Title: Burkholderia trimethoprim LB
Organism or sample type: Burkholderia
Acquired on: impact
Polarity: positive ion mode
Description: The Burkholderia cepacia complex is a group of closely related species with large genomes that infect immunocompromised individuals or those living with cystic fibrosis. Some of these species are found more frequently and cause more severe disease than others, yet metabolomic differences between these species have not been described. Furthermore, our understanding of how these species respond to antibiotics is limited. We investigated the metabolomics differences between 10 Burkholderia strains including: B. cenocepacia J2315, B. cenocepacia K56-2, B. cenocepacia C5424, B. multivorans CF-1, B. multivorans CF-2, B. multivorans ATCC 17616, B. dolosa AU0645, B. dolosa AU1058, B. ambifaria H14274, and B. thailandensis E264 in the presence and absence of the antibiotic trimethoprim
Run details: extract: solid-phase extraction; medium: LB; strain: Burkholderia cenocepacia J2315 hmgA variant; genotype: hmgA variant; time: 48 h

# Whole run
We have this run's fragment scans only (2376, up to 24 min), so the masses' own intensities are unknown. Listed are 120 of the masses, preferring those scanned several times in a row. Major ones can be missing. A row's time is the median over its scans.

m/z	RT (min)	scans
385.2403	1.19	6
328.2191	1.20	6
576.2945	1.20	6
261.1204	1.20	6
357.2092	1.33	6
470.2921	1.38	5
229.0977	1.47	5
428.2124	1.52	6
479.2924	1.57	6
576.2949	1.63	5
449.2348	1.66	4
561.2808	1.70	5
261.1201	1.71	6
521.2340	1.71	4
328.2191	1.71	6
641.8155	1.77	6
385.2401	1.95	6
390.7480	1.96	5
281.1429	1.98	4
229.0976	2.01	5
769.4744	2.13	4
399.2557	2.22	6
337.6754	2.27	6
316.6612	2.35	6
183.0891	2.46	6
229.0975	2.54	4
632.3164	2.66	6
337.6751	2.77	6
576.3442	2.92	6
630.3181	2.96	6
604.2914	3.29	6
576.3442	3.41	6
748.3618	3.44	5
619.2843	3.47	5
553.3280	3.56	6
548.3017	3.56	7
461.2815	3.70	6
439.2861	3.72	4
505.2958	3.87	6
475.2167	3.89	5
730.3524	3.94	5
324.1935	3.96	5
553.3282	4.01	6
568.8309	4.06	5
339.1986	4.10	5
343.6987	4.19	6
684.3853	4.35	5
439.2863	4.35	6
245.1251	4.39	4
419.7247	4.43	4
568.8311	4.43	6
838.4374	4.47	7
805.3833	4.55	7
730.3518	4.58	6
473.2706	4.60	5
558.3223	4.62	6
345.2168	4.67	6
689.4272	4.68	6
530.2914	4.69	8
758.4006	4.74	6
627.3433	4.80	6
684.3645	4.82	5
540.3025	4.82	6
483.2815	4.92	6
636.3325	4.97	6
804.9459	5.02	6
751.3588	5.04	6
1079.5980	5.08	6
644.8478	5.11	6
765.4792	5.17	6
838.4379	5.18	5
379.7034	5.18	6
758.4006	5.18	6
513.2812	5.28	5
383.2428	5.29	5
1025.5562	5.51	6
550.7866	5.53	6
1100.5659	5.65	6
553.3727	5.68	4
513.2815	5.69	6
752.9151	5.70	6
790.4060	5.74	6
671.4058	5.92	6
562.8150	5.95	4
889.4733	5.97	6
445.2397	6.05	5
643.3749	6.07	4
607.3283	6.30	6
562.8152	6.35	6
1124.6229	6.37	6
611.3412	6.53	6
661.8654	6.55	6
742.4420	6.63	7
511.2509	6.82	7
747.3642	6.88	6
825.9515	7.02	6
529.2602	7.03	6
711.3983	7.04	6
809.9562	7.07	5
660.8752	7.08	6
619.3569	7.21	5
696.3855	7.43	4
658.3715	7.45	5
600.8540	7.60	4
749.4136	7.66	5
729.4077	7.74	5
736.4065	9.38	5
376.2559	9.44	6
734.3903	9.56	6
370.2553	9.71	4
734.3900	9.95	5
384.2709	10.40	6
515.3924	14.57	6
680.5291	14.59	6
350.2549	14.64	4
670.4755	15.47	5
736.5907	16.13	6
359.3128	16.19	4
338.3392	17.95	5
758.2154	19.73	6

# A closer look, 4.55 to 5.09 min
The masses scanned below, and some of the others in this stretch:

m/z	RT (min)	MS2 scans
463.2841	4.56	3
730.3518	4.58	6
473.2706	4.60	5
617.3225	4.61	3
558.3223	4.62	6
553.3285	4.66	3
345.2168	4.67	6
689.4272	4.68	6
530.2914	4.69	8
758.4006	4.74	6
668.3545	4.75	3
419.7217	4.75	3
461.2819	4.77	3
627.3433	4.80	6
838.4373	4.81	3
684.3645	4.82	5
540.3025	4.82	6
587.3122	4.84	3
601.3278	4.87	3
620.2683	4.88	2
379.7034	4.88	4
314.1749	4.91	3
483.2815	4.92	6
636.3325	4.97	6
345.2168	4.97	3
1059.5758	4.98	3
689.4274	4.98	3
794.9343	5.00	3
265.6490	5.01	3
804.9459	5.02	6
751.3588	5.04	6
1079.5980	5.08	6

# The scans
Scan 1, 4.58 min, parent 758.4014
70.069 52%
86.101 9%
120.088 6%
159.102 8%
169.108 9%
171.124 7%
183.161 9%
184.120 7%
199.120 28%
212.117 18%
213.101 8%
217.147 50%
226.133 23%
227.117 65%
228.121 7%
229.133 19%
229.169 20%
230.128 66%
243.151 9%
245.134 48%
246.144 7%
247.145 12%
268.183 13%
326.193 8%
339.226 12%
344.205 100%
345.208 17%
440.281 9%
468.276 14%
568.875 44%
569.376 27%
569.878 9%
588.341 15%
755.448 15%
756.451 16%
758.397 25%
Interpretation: Tentative composition C37H56N7O10+. A better scan would help confirm this.
Peak formulas, by exact mass:
  159.102 C8H15O3+
  169.108 C7H13N4O+
  171.124 C7H15N4O+
  212.117 C13H14N3+
  213.101 C13H13N2O+
  226.133 C14H16N3+
  227.117 C14H15N2O+
  229.133 C14H17N2O+
  230.128 C13H16N3O+
  243.151 C15H19N2O+
  247.145 C14H19N2O2+
Candidates for C37H55N7O10 [M+H]+, with the chance of each:
  0.14 CC(NC(=O)C(N)C(C)C)C(=O)N1CCCC1C(=O)NC(Cc1ccccc1)C(=O)N1CCCC1C(=O)NC(CCC(=O)O)C(=O)NC(C(=O)O)C(C)C (in silico)
  0.86 not listed

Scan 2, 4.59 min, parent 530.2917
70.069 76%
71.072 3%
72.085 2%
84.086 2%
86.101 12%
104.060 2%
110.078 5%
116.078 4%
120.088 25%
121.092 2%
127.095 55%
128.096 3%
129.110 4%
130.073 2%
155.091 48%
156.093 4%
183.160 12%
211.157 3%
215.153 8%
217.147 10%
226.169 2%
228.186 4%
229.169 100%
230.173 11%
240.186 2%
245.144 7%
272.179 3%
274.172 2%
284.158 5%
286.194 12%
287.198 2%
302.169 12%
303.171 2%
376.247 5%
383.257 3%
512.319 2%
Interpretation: Tentative composition C27H40N5O6+. A better scan would help confirm this.

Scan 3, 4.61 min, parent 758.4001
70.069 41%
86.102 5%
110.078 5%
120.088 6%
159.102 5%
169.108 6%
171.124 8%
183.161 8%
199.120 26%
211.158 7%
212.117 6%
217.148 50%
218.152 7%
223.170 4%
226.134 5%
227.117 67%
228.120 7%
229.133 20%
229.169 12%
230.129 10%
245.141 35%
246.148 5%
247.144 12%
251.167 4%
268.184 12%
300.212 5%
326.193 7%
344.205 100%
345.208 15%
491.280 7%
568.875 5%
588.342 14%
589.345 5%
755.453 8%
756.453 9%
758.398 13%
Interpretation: Tentative composition C37H56N7O10+. A better scan would help confirm this.
Peak formulas, by exact mass:
  159.102 C8H15O3+
  169.108 C7H13N4O+
  171.124 C7H15N4O+
  212.117 C13H14N3+
  223.170 C14H23O2+
  226.134 C14H16N3+
  227.117 C14H15N2O+
  229.133 C14H17N2O+
  230.129 C13H16N3O+
  247.144 C14H19N2O2+
  300.212 C12H26N7O2+
  758.398 C37H56N7O10+ precursor

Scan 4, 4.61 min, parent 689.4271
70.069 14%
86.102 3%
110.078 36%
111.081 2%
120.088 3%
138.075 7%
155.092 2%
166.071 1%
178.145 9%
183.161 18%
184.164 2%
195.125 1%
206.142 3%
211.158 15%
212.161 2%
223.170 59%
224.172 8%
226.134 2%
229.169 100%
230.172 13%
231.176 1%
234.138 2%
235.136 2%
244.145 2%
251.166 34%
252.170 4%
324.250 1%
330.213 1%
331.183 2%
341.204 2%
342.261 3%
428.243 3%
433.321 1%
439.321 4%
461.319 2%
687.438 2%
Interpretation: Likely formula C34H56N8O7 ([M+H]+, ion C34H57N8O7+). A better scan would help confirm this.
Peak formulas, by exact mass:
  178.145 C8H20NO3+
  223.170 C14H23O2+
Candidates for C34H56N8O7 [M+H]+, with the chance of each:
  0.22 CC(C)CC(NC(=O)C1CCCN1C(=O)C(CC(C)C)NC(=O)C1CCCN1C(=O)C(CC(C)C)NC(=O)C(N)Cc1cnc[nH]1)C(=O)O
  0.03 CC(C)CC(N)C(=O)NC(Cc1cnc[nH]1)C(=O)NC(CC(C)C)C(=O)N1CCCC1C(=O)NC(CC(C)C)C(=O)N1CCCC1C(=O)O
  0.75 not listed

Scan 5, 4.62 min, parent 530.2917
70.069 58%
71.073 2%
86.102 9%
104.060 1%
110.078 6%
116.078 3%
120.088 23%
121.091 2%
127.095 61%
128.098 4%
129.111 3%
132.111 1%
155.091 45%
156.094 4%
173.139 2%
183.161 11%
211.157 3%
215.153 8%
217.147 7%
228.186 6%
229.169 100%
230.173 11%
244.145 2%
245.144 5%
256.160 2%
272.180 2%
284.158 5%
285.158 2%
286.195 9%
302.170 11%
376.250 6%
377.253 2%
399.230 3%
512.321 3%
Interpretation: [M+H]+ of C27H39N5O6; a weak lead is CCC(C)C(NC(=O)C1CCCN1C(=O)C(Cc1ccccc1)NC(=O)C1CCCN1C(=O)CN)C(=O)O or something close to it. A better scan would help confirm this.
Peak formulas, by exact mass:
  155.091 C6H11N4O+
  215.153 C14H19N2+
  302.170 C13H24N3O5+
Candidates for C27H39N5O6 [M+H]+, with the chance of each:
  0.36 CCC(C)C(NC(=O)C1CCCN1C(=O)C(Cc1ccccc1)NC(=O)C1CCCN1C(=O)CN)C(=O)O
  0.15 CC(C)CC(NC(=O)C1CCCN1C(=O)C(Cc1ccccc1)NC(=O)C1CCCN1C(=O)CN)C(=O)O
  0.49 not listed

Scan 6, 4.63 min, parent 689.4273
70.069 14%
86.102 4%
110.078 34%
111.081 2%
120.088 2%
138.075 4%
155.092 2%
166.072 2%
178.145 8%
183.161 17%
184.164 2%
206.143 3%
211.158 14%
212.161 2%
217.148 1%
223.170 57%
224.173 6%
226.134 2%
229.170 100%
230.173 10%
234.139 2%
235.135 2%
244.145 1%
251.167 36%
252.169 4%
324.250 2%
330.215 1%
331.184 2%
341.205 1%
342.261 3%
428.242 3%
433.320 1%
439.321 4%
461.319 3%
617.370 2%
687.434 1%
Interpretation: Tentative composition C34H57N8O7+. A better scan would help confirm this.
Peak formulas, by exact mass:
  223.170 C14H23O2+
Candidates for C34H56N8O7 [M+H]+, with the chance of each:
  0.17 CC(C)CC(NC(=O)C1CCCN1C(=O)C(CC(C)C)NC(=O)C1CCCN1C(=O)C(CC(C)C)NC(=O)C(N)Cc1cnc[nH]1)C(=O)O
  0.83 not listed

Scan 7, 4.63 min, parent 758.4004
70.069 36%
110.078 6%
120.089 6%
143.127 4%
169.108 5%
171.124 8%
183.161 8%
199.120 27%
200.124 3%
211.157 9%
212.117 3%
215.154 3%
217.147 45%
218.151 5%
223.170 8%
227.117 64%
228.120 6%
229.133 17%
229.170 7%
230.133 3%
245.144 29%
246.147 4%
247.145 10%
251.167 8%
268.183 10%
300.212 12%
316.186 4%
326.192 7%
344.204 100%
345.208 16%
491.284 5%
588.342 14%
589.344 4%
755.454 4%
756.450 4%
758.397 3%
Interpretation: Tentative composition C37H56N7O10+. A better scan would help confirm this.
Peak formulas, by exact mass:
  169.108 C7H13N4O+
  171.124 C7H15N4O+
  223.170 C14H23O2+
  227.117 C14H15N2O+
  229.133 C14H17N2O+
  247.145 C14H19N2O2+
  300.212 C12H26N7O2+

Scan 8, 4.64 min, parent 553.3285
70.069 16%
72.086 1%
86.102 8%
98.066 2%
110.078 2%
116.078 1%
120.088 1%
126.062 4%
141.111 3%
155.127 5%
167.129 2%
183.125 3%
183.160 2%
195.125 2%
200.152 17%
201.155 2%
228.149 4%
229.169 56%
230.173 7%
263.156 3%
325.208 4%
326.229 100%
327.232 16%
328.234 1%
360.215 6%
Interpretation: Likely formula C26H44N6O7 ([M+H]+, ion C26H45N6O7+). A better scan would help confirm this.
Peak formulas, by exact mass:
  155.127 C7H15N4+
  228.149 C14H18N3+
  325.208 C12H29N4O6+
  326.229 C13H32N3O6+
Candidates for C26H44N6O7 [M+H]+, with the chance of each:
  0.25 CCC(C)C(NC(=O)C(N)CC(N)=O)C(=O)N1CCCC1C(=O)N1CCCC1C(=O)NC(CC(C)C)C(=O)O
  0.07 CCC(C)C(NC(=O)C1CCCN1C(=O)C1CCCN1C(=O)C(NC(=O)C(N)CC(N)=O)C(C)CC)C(=O)O (in silico)
  0.68 not listed

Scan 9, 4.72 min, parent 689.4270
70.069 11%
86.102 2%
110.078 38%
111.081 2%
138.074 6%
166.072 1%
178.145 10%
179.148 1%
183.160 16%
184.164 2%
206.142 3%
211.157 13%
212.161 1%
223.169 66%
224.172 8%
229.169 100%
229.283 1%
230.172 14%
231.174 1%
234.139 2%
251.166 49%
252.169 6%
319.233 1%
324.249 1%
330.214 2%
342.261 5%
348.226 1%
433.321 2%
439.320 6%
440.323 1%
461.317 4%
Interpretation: Likely formula C34H56N8O7 ([M+H]+, ion C34H57N8O7+). A better scan would help confirm this.
Peak formulas, by exact mass:
  178.145 C8H20NO3+
  223.169 C14H23O2+
Candidates for C34H56N8O7 [M+H]+, with the chance of each:
  0.22 CC(C)CC(NC(=O)C1CCCN1C(=O)C(CC(C)C)NC(=O)C1CCCN1C(=O)C(CC(C)C)NC(=O)C(N)Cc1cnc[nH]1)C(=O)O
  0.03 CC(C)CC(N)C(=O)NC(Cc1cnc[nH]1)C(=O)NC(CC(C)C)C(=O)N1CCCC1C(=O)NC(CC(C)C)C(=O)N1CCCC1C(=O)O
  0.75 not listed

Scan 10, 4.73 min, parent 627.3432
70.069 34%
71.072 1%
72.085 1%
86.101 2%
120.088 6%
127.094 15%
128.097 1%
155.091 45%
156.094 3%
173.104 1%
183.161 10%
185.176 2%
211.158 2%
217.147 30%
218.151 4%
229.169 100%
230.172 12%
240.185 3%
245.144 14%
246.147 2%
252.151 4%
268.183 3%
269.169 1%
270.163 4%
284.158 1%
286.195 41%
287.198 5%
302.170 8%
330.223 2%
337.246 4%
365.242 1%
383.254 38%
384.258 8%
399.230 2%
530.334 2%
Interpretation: Tentative composition C32H47N6O7+. A better scan would help confirm this.
Peak formulas, by exact mass:
  302.170 C13H24N3O5+
Candidates for C32H46N6O7 [M+H]+, with the chance of each:
  0.24 Isoleucine, L-prolyl-phenylalanyl-prolylglycyl-prolyl-, CCC(C)C(NC(=O)C1CCCN1C(=O)CNC(=O)C1CCCN1C(=O)C(Cc1ccccc1)NC(=O)C1CCCN1)C(=O)O
  0.76 not listed

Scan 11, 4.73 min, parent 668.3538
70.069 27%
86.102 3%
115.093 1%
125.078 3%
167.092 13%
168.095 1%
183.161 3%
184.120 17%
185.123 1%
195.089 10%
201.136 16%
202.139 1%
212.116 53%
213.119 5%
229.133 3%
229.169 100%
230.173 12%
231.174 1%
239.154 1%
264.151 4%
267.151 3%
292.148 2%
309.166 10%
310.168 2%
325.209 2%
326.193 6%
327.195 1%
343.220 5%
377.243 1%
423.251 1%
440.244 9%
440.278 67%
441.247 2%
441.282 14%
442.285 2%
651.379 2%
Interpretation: Tentative composition C30H50N7O10+. A better scan would help confirm this.
Peak formulas, by exact mass:
  184.120 C7H14N5O+
  212.116 C13H14N3+

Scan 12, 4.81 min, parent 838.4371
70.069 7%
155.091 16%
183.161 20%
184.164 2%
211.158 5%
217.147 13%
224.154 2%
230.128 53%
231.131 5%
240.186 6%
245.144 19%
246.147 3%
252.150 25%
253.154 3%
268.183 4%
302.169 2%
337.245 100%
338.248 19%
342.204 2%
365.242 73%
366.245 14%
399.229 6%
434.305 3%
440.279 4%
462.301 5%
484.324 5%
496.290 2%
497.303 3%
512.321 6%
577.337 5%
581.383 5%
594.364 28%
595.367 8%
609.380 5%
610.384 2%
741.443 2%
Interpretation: Likely formula C41H59N9O10 ([M+H]+, ion C41H60N9O10+). A better scan would help confirm this.
Peak formulas, by exact mass:
  230.128 C13H16N3O+
Candidates for C41H59N9O10 [M+H]+, with the chance of each:
  0.37 CCC(C)C(NC(=O)C1CCCN1C(=O)CNC(=O)C1CCCN1C(=O)C(Cc1ccccc1)NC(=O)C1CCCN1)C(=O)N1CCCC1C(=O)NC(CC(N)=O)C(=O)O
  0.03 CC(C)CC(NC(=O)C1CCCN1C(=O)CNC(=O)C1CCCN1C(=O)C(Cc1ccccc1)NC(=O)C1CCCN1)C(=O)N1CCCC1C(=O)NC(CC(N)=O)C(=O)O (in silico)
  0.60 not listed

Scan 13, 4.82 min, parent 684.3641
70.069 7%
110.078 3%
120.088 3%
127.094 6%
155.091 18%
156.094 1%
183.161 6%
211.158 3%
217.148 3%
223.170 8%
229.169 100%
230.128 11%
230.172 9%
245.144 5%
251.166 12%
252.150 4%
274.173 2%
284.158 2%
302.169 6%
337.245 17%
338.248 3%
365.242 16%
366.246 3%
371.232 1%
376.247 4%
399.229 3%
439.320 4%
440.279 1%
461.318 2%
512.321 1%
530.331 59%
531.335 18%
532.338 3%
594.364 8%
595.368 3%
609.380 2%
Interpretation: Tentative composition C34H50N7O8+. A better scan would help confirm this.
Peak formulas, by exact mass:
  223.170 C14H23O2+
  230.128 C13H16N3O+
  252.150 C16H18N3+

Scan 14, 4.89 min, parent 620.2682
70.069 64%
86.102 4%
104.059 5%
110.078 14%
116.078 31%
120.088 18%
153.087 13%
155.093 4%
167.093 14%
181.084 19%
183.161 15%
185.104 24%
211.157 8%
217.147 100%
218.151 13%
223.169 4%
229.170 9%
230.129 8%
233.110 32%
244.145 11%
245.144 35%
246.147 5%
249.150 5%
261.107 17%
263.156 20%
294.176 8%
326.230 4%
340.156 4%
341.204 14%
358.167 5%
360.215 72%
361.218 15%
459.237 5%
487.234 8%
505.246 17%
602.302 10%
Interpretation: Likely formula C29H41N5O8S ([M+H]+, ion C29H42N5O8S+). A better scan would help confirm this.
Peak formulas, by exact mass:
  153.087 C4H13N2O4+
  155.093 C6H11N4O+
  185.104 C7H13N4O2+
  217.147 C9H21N4S+
  223.169 C14H23O2+
  230.129 C13H16N3O+
  233.110 C13H17N2S+
  244.145 C14H18N3O+
Candidates for C29H41N5O8S [M+H]+, with the chance of each:
  0.16 CSCCC(NC(=O)C(N)CCC(=O)O)C(=O)N1CCCC1C(=O)NC(Cc1ccccc1)C(=O)N1CCCC1C(=O)O (in silico)
  0.84 not listed

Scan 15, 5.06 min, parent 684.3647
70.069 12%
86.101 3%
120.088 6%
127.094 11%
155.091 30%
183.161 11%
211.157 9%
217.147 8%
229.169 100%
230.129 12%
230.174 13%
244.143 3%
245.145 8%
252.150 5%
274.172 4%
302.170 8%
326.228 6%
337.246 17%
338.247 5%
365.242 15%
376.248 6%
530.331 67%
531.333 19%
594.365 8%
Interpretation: Tentative composition C34H50N7O8+. A better scan would help confirm this.
Peak formulas, by exact mass:
  230.129 C13H16N3O+
  252.150 C16H18N3+

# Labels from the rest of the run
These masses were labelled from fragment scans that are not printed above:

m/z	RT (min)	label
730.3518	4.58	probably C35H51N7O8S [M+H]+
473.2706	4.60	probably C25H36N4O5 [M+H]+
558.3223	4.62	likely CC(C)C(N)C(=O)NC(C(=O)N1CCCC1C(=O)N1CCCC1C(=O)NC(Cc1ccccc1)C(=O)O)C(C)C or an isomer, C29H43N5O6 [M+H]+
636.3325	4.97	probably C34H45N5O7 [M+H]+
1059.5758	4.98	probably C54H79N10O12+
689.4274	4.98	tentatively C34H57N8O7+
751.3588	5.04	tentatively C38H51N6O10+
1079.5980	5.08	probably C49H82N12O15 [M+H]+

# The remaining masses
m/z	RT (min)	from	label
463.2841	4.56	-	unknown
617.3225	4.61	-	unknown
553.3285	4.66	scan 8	probably C26H44N6O7 [M+H]+
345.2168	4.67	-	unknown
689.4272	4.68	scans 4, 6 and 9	probably C34H56N8O7 [M+H]+
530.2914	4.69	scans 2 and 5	tentatively CCC(C)C(NC(=O)C1CCCN1C(=O)C(Cc1ccccc1)NC(=O)C1CCCN1C(=O)CN)C(=O)O or an isomer, C27H39N5O6 [M+H]+
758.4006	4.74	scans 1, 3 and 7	tentatively C37H56N7O10+
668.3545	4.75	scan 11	tentatively C30H50N7O10+
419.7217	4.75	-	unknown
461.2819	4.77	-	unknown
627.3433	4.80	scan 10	tentatively C32H47N6O7+
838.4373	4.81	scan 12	probably C41H59N9O10 [M+H]+
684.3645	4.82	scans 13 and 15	tentatively C34H50N7O8+
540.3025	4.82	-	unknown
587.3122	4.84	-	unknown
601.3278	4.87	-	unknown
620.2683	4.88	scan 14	probably C29H41N5O8S [M+H]+
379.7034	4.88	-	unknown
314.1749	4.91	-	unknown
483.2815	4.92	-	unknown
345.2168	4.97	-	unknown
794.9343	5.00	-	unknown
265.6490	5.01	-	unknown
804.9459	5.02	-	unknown